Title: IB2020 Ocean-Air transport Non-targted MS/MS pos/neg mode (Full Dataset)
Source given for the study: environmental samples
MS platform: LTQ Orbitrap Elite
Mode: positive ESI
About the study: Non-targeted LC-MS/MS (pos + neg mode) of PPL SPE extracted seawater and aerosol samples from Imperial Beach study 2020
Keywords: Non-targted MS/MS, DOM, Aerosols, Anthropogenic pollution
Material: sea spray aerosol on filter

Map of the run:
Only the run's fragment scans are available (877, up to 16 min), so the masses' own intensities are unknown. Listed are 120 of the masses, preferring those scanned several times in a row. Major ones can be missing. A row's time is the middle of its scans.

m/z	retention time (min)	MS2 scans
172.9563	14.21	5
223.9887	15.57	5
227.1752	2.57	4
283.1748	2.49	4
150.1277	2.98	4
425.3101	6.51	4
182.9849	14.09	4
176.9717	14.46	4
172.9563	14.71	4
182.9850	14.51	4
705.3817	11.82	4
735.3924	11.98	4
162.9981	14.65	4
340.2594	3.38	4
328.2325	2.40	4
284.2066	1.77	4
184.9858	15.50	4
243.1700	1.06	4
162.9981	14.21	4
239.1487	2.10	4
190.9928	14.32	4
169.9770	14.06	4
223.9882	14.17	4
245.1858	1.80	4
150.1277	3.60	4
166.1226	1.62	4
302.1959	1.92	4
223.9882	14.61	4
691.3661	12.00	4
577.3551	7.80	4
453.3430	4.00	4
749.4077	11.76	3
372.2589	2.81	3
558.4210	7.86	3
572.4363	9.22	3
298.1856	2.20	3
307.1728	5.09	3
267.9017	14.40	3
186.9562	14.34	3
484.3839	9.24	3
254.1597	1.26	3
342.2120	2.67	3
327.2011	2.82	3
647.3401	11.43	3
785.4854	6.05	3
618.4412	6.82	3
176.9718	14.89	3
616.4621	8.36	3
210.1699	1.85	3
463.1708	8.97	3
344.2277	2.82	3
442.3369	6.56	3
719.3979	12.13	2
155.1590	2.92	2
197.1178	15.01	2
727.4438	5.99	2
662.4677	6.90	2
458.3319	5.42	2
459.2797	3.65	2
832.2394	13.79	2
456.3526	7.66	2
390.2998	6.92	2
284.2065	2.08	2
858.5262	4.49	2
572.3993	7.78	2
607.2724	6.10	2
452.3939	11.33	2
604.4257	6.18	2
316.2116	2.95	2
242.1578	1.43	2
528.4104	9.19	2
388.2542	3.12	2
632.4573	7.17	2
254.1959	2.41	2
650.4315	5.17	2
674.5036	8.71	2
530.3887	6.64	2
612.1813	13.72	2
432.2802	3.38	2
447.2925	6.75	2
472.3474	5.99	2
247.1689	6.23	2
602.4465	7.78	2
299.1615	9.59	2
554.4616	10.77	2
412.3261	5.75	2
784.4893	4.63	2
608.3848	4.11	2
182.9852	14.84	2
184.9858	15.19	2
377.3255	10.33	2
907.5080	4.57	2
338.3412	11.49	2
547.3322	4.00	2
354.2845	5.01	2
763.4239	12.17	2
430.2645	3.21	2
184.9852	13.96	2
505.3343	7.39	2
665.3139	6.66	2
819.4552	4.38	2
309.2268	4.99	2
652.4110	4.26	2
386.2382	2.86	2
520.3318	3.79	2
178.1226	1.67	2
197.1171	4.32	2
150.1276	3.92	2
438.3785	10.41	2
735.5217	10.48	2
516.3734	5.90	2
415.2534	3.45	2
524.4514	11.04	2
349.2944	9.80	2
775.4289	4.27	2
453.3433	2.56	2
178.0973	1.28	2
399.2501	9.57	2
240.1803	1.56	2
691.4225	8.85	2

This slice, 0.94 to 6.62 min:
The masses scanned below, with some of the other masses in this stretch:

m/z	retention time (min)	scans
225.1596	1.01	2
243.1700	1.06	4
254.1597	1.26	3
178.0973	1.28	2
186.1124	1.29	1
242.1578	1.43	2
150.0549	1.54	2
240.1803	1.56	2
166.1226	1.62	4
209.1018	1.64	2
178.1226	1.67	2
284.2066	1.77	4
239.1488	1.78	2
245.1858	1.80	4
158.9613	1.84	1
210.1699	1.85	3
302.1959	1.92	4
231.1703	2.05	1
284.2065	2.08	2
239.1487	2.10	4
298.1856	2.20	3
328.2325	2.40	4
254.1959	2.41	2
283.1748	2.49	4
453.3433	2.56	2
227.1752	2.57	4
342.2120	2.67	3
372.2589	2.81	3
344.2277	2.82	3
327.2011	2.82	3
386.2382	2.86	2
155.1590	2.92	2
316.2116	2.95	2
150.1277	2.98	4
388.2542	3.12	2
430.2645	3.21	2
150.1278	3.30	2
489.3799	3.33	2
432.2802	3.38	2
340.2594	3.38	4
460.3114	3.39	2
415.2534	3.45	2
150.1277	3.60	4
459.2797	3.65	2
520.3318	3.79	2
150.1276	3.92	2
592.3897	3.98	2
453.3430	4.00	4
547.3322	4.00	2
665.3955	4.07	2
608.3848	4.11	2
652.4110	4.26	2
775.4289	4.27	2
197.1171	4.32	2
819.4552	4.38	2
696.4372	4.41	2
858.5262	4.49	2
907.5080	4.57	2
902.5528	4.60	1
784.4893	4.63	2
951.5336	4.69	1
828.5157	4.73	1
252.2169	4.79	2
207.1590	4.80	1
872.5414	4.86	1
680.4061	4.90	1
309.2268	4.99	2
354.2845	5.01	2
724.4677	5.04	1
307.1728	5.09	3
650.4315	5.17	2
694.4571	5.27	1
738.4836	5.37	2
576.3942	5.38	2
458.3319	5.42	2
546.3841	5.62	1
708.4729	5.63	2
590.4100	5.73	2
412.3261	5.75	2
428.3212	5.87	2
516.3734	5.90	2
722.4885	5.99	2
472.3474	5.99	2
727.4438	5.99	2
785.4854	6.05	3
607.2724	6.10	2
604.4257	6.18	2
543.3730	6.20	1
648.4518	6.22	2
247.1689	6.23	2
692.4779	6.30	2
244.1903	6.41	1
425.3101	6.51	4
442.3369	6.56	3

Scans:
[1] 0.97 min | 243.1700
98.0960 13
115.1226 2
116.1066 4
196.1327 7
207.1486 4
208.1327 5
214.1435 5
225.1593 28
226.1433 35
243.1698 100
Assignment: Ion formula C12H23N2O3+; adduct and structure open. Confidence 0.99.
Peak formulas, by exact mass: 98.0960: C6H12N+; 115.1226: C6H15N2+; 116.1066: C6H14NO+; 196.1327: C11H18NO2+; 207.1486: C12H19N2O+; 208.1327: C12H18NO2+; 214.1435: C11H20NO3+; 225.1593: C12H21N2O2+; 226.1433: C12H20NO3+; 243.1698: C12H23N2O3+ precursor

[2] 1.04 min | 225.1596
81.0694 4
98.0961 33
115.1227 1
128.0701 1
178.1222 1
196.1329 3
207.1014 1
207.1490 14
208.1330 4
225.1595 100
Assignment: Ion formula C12H21N2O2+; adduct and structure open. Confidence 1.00.
Peak formulas, by exact mass: 81.0694: C6H9+; 98.0961: C6H12N+; 196.1329: C11H18NO2+; 207.1490: C12H19N2O+; 208.1330: C12H18NO2+; 225.1595: C12H21N2O2+ precursor

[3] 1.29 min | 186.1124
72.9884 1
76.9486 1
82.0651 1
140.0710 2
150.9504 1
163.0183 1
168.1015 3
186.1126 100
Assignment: Tentatively Ecgonine, CN1C2CCC1C(C(=O)O)C(O)C2 (C9H15NO3, [M+H]+). Confidence 0.66.
Peak formulas, by exact mass: 82.0651: C5H8N+; 140.0710: C7H10NO2+; 168.1015: C9H14NO2+; 186.1126: C9H16NO3+ precursor
Structure candidates for C9H15NO3 [M+H]+, most likely first: Ecgonine, CN1C2CCC1C(C(=O)O)C(O)C2, p=66%; not listed, p=34%

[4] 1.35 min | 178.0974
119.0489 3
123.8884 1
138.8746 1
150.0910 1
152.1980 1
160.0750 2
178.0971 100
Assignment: Likely formula C9H11N3O ([M+H]+, ion C9H12N3O+).

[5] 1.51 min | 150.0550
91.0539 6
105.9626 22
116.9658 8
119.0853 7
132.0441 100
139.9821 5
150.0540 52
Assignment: Precursor loses H2O to 132.0441. Ranked ion formulas (unconfirmed): C8H8NO2+ 0.92. Under C8H8NO2+: fragments: 132.0441 C8H6NO+, 91.0539 C7H7+.

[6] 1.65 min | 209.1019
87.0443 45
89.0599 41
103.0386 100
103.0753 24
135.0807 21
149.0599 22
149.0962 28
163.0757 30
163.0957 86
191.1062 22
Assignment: Ion formula C8H17O6+; adduct and structure open. Confidence 0.92.
Peak formulas, by exact mass: 87.0443: C4H7O2+; 89.0599: C4H9O2+; 103.0386: C4H7O3+; 103.0753: C5H11O2+; 163.0957: C7H15O4+

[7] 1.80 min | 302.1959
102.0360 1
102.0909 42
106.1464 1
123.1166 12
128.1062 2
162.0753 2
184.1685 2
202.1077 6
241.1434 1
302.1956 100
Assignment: [M+H]+ of C15H27NO5; a weak lead is CC1(C)CC(OC(=O)CCC(=O)O)CC(C)(C)N1CCO or something close to it. Confidence 0.51.
Peak formulas, by exact mass: 102.0909: C5H12NO+; 123.1166: C9H15+; 128.1062: C7H14NO+; 184.1685: C11H22NO+; 202.1077: C9H16NO4+; 302.1956: C15H28NO5+ precursor

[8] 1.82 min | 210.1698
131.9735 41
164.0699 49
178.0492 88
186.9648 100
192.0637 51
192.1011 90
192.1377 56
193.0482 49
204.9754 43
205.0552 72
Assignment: Tentative composition C9H24NO4+. This ion alone may not settle the call.

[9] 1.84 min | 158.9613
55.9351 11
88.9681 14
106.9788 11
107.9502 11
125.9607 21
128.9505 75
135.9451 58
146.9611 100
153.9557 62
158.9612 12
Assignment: Reads as inorganic or metal-containing ion. Confidence 0.80.

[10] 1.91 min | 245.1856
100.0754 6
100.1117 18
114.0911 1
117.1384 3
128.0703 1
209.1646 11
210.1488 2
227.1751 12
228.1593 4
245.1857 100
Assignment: Likely formula C12H24N2O3 ([M+H]+, ion C12H25N2O3+). Confidence 0.95.
Peak formulas, by exact mass: 100.0754: C5H10NO+; 100.1117: C6H14N+; 114.0911: C6H12NO+; 117.1384: C6H17N2+; 128.0703: C6H10NO2+; 209.1646: C12H21N2O+; 210.1488: C12H20NO2+; 227.1751: C12H23N2O2+; 228.1593: C12H22NO3+; 245.1857: C12H25N2O3+ precursor
Structure candidates for C12H24N2O3 [M+H]+, most likely first: 6-(6-aminohexylamino)-6-oxohexanoic acid, NCCCCCCNC(=O)CCCCC(=O)O (in silico), p=22%; not listed, p=78%

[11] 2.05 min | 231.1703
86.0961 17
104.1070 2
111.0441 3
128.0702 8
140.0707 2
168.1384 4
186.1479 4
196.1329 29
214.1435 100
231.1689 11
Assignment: Likely formula C11H22N2O3 ([M+H]+, ion C11H23N2O3+). Confidence 0.73. Likely class: Fatty Acyls.
Peak formulas, by exact mass: 86.0961: C5H12N+; 128.0702: C6H10NO2+; 186.1479: C10H20NO2+; 196.1329: C11H18NO2+; 214.1435: C11H20NO3+; 231.1689: C11H23N2O3+ precursor
Structure candidates for C11H22N2O3 [M+H]+, most likely first: NC(=O)CCCCC(=O)NCCCCCO (in silico), p=14%; not listed, p=86%

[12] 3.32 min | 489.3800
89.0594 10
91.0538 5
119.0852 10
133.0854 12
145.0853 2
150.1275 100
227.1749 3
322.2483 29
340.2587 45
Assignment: Ranked ion formulas (unconfirmed): C28H49N4O3+ 0.57. If right, neutral C28H48N4O3, [M+H]+. Under C28H49N4O3+: assigned product ions: 340.2587 C18H34N3O3+, 322.2483 C18H32N3O2+, 150.1275 C10H16N+, 119.0852 C9H11+, 91.0538 C7H7+.

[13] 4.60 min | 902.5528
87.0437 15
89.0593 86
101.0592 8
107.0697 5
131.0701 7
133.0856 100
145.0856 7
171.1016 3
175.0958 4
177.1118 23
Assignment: Tentative composition C39H84NO21+. Confidence 0.61.
Peak formulas, by exact mass: 87.0437: C4H7O2+; 89.0593: C4H9O2+; 101.0592: C5H9O2+; 107.0697: C4H11O3+; 131.0701: C6H11O3+; 133.0856: C6H13O3+; 145.0856: C7H13O3+; 175.0958: C8H15O4+; 177.1118: C8H17O4+

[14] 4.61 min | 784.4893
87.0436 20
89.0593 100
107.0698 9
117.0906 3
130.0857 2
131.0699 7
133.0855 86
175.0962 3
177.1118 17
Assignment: [M+NH4]+ of C34H70O18, probably HO-PEG17-OH, OCCOCCOCCOCCOCCOCCOCCOCCOCCOCCOCCOCCOCCOCCOCCOCCOCCO. Confidence 0.87. Likely class: Organooxygen compounds.
Peak formulas, by exact mass: 87.0436: C4H7O2+; 89.0593: C4H9O2+; 107.0698: C4H11O3+; 131.0699: C6H11O3+; 133.0855: C6H13O3+; 177.1118: C8H17O4+
Structure candidates for C34H70O18 [M+NH4]+, most likely first: HO-PEG17-OH, OCCOCCOCCOCCOCCOCCOCCOCCOCCOCCOCCOCCOCCOCCOCCOCCOCCO, p=87%; not listed, p=13%

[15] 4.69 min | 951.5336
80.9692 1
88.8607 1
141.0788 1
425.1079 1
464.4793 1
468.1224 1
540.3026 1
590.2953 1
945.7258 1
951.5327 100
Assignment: Tentative composition C41H84NaO22+. This ion alone may not settle the call.

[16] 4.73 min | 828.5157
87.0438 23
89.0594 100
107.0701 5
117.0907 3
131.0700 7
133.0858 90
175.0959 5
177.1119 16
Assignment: Tentatively OCCOCCOCCOCCOCCOCCOCCOCCOCCOCCOCCOCCOCCOCCOCCOCCOCCOCCO (C36H74O19, [M+NH4]+). Confidence 0.70. Likely class: Organooxygen compounds.
Peak formulas, by exact mass: 87.0438: C4H7O2+; 89.0594: C4H9O2+; 107.0701: C4H11O3+; 131.0700: C6H11O3+; 133.0858: C6H13O3+; 175.0959: C8H15O4+; 177.1119: C8H17O4+
Structure candidates for C36H74O19 [M+NH4]+, most likely first: OCCOCCOCCOCCOCCOCCOCCOCCOCCOCCOCCOCCOCCOCCOCCOCCOCCOCCO, p=70%; not listed, p=30%

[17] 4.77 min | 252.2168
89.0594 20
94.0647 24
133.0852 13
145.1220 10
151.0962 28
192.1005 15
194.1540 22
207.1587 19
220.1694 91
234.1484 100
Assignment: Ion formula C12H30NO4+; adduct and structure open. This scan alone may not settle the call.

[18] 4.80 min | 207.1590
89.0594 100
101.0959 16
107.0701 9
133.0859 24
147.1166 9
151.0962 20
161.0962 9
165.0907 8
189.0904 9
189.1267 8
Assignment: Tentatively Triethylene glycol monobutyl ether, CCCCOCCOCCOCCO (C10H22O4, [M+H]+). Confidence 0.64. Likely class: Organooxygen compounds.
Peak formulas, by exact mass: 89.0594: C4H9O2+; 101.0959: C6H13O+; 107.0701: C4H11O3+; 133.0859: C6H13O3+; 151.0962: C6H15O4+
Structure candidates for C10H22O4 [M+H]+, most likely first: Triethylene glycol monobutyl ether, CCCCOCCOCCOCCO, p=64%; not listed, p=36%

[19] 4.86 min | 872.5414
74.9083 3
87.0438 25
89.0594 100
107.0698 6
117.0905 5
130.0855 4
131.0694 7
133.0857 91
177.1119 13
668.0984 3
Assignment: [M+NH4]+ of C38H78O20, probably OCCOCCOCCOCCOCCOCCOCCOCCOCCOCCOCCOCCOCCOCCOCCOCCOCCOCCOCCO. Confidence 0.72.
Peak formulas, by exact mass: 87.0438: C4H7O2+; 89.0594: C4H9O2+; 107.0698: C4H11O3+; 117.0905: C6H13O2+; 131.0694: C6H11O3+; 133.0857: C6H13O3+; 177.1119: C8H17O4+
Structure candidates for C38H78O20 [M+NH4]+, most likely first: OCCOCCOCCOCCOCCOCCOCCOCCOCCOCCOCCOCCOCCOCCOCCOCCOCCOCCOCCO, p=72%; not listed, p=28%

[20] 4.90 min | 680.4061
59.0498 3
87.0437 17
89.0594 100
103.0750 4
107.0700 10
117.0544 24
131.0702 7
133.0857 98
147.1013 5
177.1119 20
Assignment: Likely formula C29H58O16 ([M+NH4]+, ion C29H62NO16+). Confidence 0.83. Likely class: Carboxylic acids and derivatives.
Peak formulas, by exact mass: 87.0437: C4H7O2+; 89.0594: C4H9O2+; 103.0750: C5H11O2+; 107.0700: C4H11O3+; 117.0544: C5H9O3+; 131.0702: C6H11O3+; 133.0857: C6H13O3+; 147.1013: C7H15O3+; 177.1119: C8H17O4+
Structure candidates for C29H58O16 [M+NH4]+, most likely first: O=C(O)CCOCCOCCOCCOCCOCCOCCOCCOCCOCCOCCOCCOCCOCCO, p=21%; COC(=O)COCCOCCOCCOCCOCCOCCOCCOCCOCCOCCOCCOCCOCCO, p=11%; O=COCCOCCOCCOCCOCCOCCOCCOCCOCCOCCOCCOCCOCCOCCO (in silico), p=4%; not listed, p=64%

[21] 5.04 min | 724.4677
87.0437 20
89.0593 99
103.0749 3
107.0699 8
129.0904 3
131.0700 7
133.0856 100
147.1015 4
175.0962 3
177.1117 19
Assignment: Tentative composition C32H70NO16+. Confidence 0.59.
Peak formulas, by exact mass: 87.0437: C4H7O2+; 89.0593: C4H9O2+; 107.0699: C4H11O3+; 131.0700: C6H11O3+; 133.0856: C6H13O3+; 177.1117: C8H17O4+
Structure candidates for C32H66O16 [M+NH4]+, most likely first: OCCOCCOCCOCCOCCOCCOCCOCCCCOCCOCCOCCOCCOCCOCCOCCO (in silico), p=11%; CCOCCOCCOCCOCCOCCOCCOCCOCCOCCOCCOCCOCCOCCOCCOCCO, p=4%; not listed, p=85%

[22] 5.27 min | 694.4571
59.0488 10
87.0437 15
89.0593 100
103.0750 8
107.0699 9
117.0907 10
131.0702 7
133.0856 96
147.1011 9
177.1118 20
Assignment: Likely formula C31H64O15 ([M+NH4]+, ion C31H68NO15+). Confidence 0.85. Likely class: Organooxygen compounds.
Peak formulas, by exact mass: 59.0488: C3H7O+; 87.0437: C4H7O2+; 89.0593: C4H9O2+; 103.0750: C5H11O2+; 107.0699: C4H11O3+; 117.0907: C6H13O2+; 131.0702: C6H11O3+; 133.0856: C6H13O3+; 147.1011: C7H15O3+; 177.1118: C8H17O4+

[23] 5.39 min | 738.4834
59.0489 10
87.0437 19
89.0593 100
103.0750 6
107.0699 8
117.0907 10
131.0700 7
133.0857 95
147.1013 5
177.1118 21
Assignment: Likely formula C33H68O16 ([M+NH4]+, ion C33H72NO16+). Confidence 0.80. Likely class: Organooxygen compounds.
Peak formulas, by exact mass: 59.0489: C3H7O+; 87.0437: C4H7O2+; 89.0593: C4H9O2+; 103.0750: C5H11O2+; 107.0699: C4H11O3+; 117.0907: C6H13O2+; 131.0700: C6H11O3+; 133.0857: C6H13O3+; 147.1013: C7H15O3+; 177.1118: C8H17O4+
Structure candidates for C33H68O16 [M+NH4]+, most likely first: CCCOCCOCCOCCOCCOCCOCCOCCOCCOCCOCCOCCOCCOCCOCCOCCO, p=20%; not listed, p=80%

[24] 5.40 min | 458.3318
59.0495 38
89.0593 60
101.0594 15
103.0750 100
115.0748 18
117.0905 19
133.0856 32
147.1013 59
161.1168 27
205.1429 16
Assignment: Likely formula C21H44O9 ([M+NH4]+, ion C21H48NO9+). Confidence 0.90. Likely class: Organooxygen compounds.
Peak formulas, by exact mass: 59.0495: C3H7O+; 89.0593: C4H9O2+; 101.0594: C5H9O2+; 103.0750: C5H11O2+; 115.0748: C6H11O2+; 117.0905: C6H13O2+; 133.0856: C6H13O3+; 147.1013: C7H15O3+; 161.1168: C8H17O3+; 205.1429: C10H21O4+

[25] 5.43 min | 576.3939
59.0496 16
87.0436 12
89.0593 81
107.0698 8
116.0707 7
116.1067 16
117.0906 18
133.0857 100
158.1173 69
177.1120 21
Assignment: Tentative composition C26H58NO12+. This scan alone may not settle the call. Confidence 0.87.
Peak formulas, by exact mass: 59.0496: C3H7O+; 87.0436: C4H7O2+; 89.0593: C4H9O2+; 107.0698: C4H11O3+; 117.0906: C6H13O2+; 133.0857: C6H13O3+; 158.1173: C8H16NO2+; 177.1120: C8H17O4+

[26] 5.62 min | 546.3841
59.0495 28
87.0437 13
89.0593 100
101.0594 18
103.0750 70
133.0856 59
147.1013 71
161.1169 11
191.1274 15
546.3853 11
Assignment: Tentative composition C25H56NO11+. Confidence 0.61. Likely class: Organooxygen compounds.
Peak formulas, by exact mass: 59.0495: C3H7O+; 87.0437: C4H7O2+; 89.0593: C4H9O2+; 101.0594: C5H9O2+; 103.0750: C5H11O2+; 133.0856: C6H13O3+; 147.1013: C7H15O3+; 161.1169: C8H17O3+; 191.1274: C9H19O4+; 546.3853: C25H56NO11+ precursor
Structure candidates for C25H52O11 [M+NH4]+, most likely first: CCCCOCCOCCOCCOCCOCCOCCOCCOCCOCCOCCOC, p=24%; not listed, p=76%

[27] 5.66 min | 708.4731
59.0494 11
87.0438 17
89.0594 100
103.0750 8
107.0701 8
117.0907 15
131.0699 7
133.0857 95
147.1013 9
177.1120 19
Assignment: Likely formula C32H66O15 ([M+NH4]+, ion C32H70NO15+). Confidence 0.84.
Peak formulas, by exact mass: 59.0494: C3H7O+; 87.0438: C4H7O2+; 89.0594: C4H9O2+; 103.0750: C5H11O2+; 107.0701: C4H11O3+; 117.0907: C6H13O2+; 131.0699: C6H11O3+; 133.0857: C6H13O3+; 147.1013: C7H15O3+; 177.1120: C8H17O4+

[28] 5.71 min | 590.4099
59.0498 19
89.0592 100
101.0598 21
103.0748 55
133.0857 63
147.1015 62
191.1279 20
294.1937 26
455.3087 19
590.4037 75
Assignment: Small ions: 147.1015 C7H15O3+, 133.0857 C6H13O3+, 103.0748 C5H11O2+, 101.0598 C5H9O2+, 89.0592 C4H9O2+.

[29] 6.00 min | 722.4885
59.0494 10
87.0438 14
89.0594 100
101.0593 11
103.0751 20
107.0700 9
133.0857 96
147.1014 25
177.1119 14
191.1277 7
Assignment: Small ions: 147.1014 C7H15O3+, 133.0857 C6H13O3+, 107.0700 C4H11O3+, 103.0751 C5H11O2+, 101.0593 C5H9O2+, 89.0594 C4H9O2+, 87.0438 C4H7O2+, 59.0494 C3H7O+.

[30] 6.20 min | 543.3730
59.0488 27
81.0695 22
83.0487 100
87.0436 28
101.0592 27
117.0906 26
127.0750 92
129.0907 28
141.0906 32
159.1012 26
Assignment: Tentative composition C26H55O11+. Confidence 0.76.
Peak formulas, by exact mass: 59.0488: C3H7O+; 81.0695: C6H9+; 83.0487: C5H7O+; 87.0436: C4H7O2+; 101.0592: C5H9O2+; 117.0906: C6H13O2+; 127.0750: C7H11O2+; 129.0907: C7H13O2+; 141.0906: C8H13O2+; 159.1012: C8H15O3+

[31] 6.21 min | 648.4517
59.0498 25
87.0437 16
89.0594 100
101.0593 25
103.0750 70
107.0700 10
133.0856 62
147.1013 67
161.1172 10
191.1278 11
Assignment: Likely formula C30H62O13 ([M+NH4]+, ion C30H66NO13+). Confidence 0.87. Likely class: Organooxygen compounds.
Peak formulas, by exact mass: 59.0498: C3H7O+; 87.0437: C4H7O2+; 89.0594: C4H9O2+; 101.0593: C5H9O2+; 103.0750: C5H11O2+; 107.0700: C4H11O3+; 133.0856: C6H13O3+; 147.1013: C7H15O3+; 161.1172: C8H17O3+; 191.1278: C9H19O4+

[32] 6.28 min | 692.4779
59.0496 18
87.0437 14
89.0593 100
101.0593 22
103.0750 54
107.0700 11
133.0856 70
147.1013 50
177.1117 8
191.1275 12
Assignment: Likely formula C32H66O14 ([M+NH4]+, ion C32H70NO14+). Confidence 0.81. Likely class: Organooxygen compounds.
Peak formulas, by exact mass: 59.0496: C3H7O+; 87.0437: C4H7O2+; 89.0593: C4H9O2+; 101.0593: C5H9O2+; 103.0750: C5H11O2+; 107.0700: C4H11O3+; 133.0856: C6H13O3+; 147.1013: C7H15O3+; 177.1117: C8H17O4+; 191.1275: C9H19O4+

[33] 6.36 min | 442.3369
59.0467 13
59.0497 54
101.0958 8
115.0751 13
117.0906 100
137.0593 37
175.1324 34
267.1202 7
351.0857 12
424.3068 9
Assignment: [M+NH4]+ of C21H44O8; probably PPG (7), CC(O)COC(C)COC(C)COC(C)COC(C)COC(C)COC(C)CO or a near isomer. Confidence 0.86. Likely class: Organooxygen compounds.
Peak formulas, by exact mass: 59.0497: C3H7O+; 101.0958: C6H13O+; 115.0751: C6H11O2+; 117.0906: C6H13O2+; 137.0593: C8H9O2+; 175.1324: C9H19O3+
Structure candidates for C21H44O8 [M+NH4]+, most likely first: PPG (7), CC(O)COC(C)COC(C)COC(C)COC(C)COC(C)COC(C)CO, p=48%; CC(O)COCC(C)OCC(C)OCC(C)OCC(C)OCC(C)OCC(C)O, p=6%; not listed, p=46%

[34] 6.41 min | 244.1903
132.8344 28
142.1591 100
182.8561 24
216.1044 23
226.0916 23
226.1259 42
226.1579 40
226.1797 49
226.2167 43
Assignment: Likely formula C13H25NO3 ([M+H]+, ion C13H26NO3+).

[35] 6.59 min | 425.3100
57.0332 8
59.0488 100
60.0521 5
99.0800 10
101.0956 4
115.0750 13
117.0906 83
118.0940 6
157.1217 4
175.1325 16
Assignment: This mass peaks at the same time as that of scan 33, and together they fit one molecule, C21H44O8, as [M+NH4]+ there and [M+H]+ here. [M+H]+, C21H44O8, CC(O)COC(C)COC(C)COC(C)COC(C)COC(C)COC(C)CO, PPG (7) [level 2]. Class: Organic oxygen compounds > Organooxygen compounds.
Peak formulas, by exact mass: 57.0332: C3H5O+; 59.0488: C3H7O+; 99.0800: C6H11O+; 115.0750: C6H11O2+; 117.0906: C6H13O2+; 175.1325: C9H19O3+

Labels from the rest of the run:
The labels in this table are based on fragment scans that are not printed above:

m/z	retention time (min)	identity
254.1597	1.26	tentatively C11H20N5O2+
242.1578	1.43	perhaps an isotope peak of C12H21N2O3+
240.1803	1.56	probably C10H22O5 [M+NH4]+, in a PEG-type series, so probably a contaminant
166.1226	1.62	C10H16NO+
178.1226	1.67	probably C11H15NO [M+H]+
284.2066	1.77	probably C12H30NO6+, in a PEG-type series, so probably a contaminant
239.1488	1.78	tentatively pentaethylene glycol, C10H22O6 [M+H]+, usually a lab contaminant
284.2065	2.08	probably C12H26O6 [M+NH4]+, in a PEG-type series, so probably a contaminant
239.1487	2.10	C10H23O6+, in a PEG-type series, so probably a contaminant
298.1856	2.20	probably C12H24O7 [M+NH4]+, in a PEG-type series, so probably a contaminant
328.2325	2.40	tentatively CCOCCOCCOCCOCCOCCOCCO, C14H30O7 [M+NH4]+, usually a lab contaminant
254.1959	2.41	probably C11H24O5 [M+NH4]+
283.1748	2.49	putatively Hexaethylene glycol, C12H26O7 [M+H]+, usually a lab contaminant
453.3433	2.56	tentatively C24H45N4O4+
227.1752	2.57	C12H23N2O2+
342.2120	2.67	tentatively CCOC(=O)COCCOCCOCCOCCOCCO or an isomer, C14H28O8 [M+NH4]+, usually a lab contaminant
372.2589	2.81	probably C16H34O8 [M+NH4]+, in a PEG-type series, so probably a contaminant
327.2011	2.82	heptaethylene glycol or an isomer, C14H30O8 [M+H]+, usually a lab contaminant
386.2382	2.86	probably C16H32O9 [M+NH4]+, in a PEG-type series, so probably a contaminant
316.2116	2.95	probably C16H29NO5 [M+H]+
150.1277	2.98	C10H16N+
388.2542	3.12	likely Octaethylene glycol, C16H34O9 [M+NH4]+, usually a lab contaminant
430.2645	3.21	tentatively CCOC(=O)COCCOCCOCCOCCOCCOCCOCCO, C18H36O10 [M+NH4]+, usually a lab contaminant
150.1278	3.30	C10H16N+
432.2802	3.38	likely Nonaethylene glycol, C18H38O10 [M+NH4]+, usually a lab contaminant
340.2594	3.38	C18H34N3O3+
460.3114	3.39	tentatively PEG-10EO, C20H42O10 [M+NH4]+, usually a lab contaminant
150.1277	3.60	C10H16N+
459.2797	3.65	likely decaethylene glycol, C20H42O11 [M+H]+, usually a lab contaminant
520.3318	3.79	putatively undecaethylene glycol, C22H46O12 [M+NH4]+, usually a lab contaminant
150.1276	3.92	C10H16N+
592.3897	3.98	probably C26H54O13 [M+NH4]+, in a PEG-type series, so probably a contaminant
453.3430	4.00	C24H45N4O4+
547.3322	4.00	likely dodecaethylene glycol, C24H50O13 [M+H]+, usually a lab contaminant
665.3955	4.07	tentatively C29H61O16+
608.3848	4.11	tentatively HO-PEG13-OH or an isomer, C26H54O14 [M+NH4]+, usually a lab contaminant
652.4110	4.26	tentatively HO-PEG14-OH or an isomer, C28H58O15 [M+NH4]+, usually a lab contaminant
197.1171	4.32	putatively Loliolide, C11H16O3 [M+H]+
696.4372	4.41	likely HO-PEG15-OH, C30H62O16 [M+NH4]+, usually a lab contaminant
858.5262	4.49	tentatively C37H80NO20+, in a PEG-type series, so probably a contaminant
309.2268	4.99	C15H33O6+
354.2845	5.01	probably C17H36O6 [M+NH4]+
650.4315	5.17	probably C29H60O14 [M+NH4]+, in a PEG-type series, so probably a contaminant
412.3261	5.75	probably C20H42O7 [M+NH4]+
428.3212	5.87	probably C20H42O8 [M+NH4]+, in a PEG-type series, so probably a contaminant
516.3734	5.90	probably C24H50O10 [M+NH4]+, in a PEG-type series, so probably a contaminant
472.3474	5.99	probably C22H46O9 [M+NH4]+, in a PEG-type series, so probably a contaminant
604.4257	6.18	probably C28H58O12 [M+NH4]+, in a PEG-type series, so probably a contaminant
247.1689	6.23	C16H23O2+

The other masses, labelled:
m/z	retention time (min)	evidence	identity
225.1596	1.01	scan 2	C12H21N2O2+
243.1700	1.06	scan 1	C12H23N2O3+
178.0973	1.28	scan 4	probably C9H11N3O [M+H]+
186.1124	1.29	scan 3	tentatively Ecgonine, C9H15NO3 [M+H]+
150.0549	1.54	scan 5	unknown
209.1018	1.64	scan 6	C8H17O6+
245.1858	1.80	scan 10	probably C12H24N2O3 [M+H]+
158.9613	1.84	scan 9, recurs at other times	probably an inorganic or metal-containing ion (perhaps background, or a peak's tail)
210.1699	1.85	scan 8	tentatively C9H24NO4+
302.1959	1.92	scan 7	tentatively CC1(C)CC(OC(=O)CCC(=O)O)CC(C)(C)N1CCO or an isomer, C15H27NO5 [M+H]+, usually a lab contaminant
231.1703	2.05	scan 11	probably C11H22N2O3 [M+H]+
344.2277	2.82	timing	probably [M+NH4]+ of the molecule that gives 327.2011 (heptaethylene glycol or an isomer), usually a lab contaminant
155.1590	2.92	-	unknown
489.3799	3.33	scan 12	unknown
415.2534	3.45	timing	probably [M+H]+ of the molecule that gives 432.2802 (likely Nonaethylene glycol), usually a lab contaminant
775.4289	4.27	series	likely an ethoxylated polymer, in a series with steps of C2H4O
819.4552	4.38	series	likely an ethoxylated polymer, in a series with steps of C2H4O
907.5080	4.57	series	likely an ethoxylated polymer, in a series with steps of C2H4O
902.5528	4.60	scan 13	tentatively C39H84NO21+, in a PEG-type series, so probably a contaminant
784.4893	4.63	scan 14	likely HO-PEG17-OH, C34H70O18 [M+NH4]+, usually a lab contaminant
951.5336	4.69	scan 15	tentatively C41H84NaO22+, in a PEG-type series, so probably a contaminant
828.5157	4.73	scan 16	tentatively OCCOCCOCCOCCOCCOCCOCCOCCOCCOCCOCCOCCOCCOCCOCCOCCOCCOCCO, C36H74O19 [M+NH4]+, usually a lab contaminant
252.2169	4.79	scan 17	probably C12H30NO4+
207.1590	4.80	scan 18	tentatively Triethylene glycol monobutyl ether, C10H22O4 [M+H]+, usually a lab contaminant
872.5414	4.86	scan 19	likely OCCOCCOCCOCCOCCOCCOCCOCCOCCOCCOCCOCCOCCOCCOCCOCCOCCOCCOCCO, C38H78O20 [M+NH4]+, usually a lab contaminant
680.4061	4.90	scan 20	probably C29H58O16 [M+NH4]+
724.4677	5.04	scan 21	tentatively C32H70NO16+
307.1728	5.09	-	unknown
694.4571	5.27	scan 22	probably C31H64O15 [M+NH4]+, in a PEG-type series, so probably a contaminant
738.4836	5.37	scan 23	probably C33H68O16 [M+NH4]+, in a PEG-type series, so probably a contaminant
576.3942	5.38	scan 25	tentatively C26H58NO12+, in a PEG-type series, so probably a contaminant
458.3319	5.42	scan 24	probably C21H44O9 [M+NH4]+
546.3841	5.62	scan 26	tentatively C25H56NO11+, in a PEG-type series, so probably a contaminant
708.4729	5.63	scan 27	probably C32H66O15 [M+NH4]+, in a PEG-type series, so probably a contaminant
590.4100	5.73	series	likely an ethoxylated polymer, in a series with steps of C2H4O
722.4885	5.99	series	likely an ethoxylated polymer, in a series with steps of C2H4O
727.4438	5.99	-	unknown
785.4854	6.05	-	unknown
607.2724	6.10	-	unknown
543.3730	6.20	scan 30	tentatively C26H55O11+
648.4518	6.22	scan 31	probably C30H62O13 [M+NH4]+, in a PEG-type series, so probably a contaminant
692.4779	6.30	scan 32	probably C32H66O14 [M+NH4]+, in a PEG-type series, so probably a contaminant
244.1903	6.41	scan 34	probably C13H25NO3 [M+H]+
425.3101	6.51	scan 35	putatively PPG (7), C21H44O8 [M+H]+, usually a lab contaminant
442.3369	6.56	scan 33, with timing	probably [M+NH4]+ of the molecule that gives 425.3101 (putatively PPG (7)), usually a lab contaminant

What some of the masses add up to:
- At 2.82 min, 2 masses probably come from one molecule, heptaethylene glycol or an isomer (C14H30O8), usually a lab contaminant: 327.2011 [M+H]+ and 344.2277 [M+NH4]+.
- At 3.38 min, 2 masses probably come from one molecule, likely Nonaethylene glycol (C18H38O10), usually a lab contaminant: 432.2802 [M+NH4]+ and 415.2534 [M+H]+.
- At 6.51 min, 2 masses probably come from one molecule, putatively PPG (7) (C21H44O8), usually a lab contaminant: 425.3101 [M+H]+ and 442.3369 [M+NH4]+.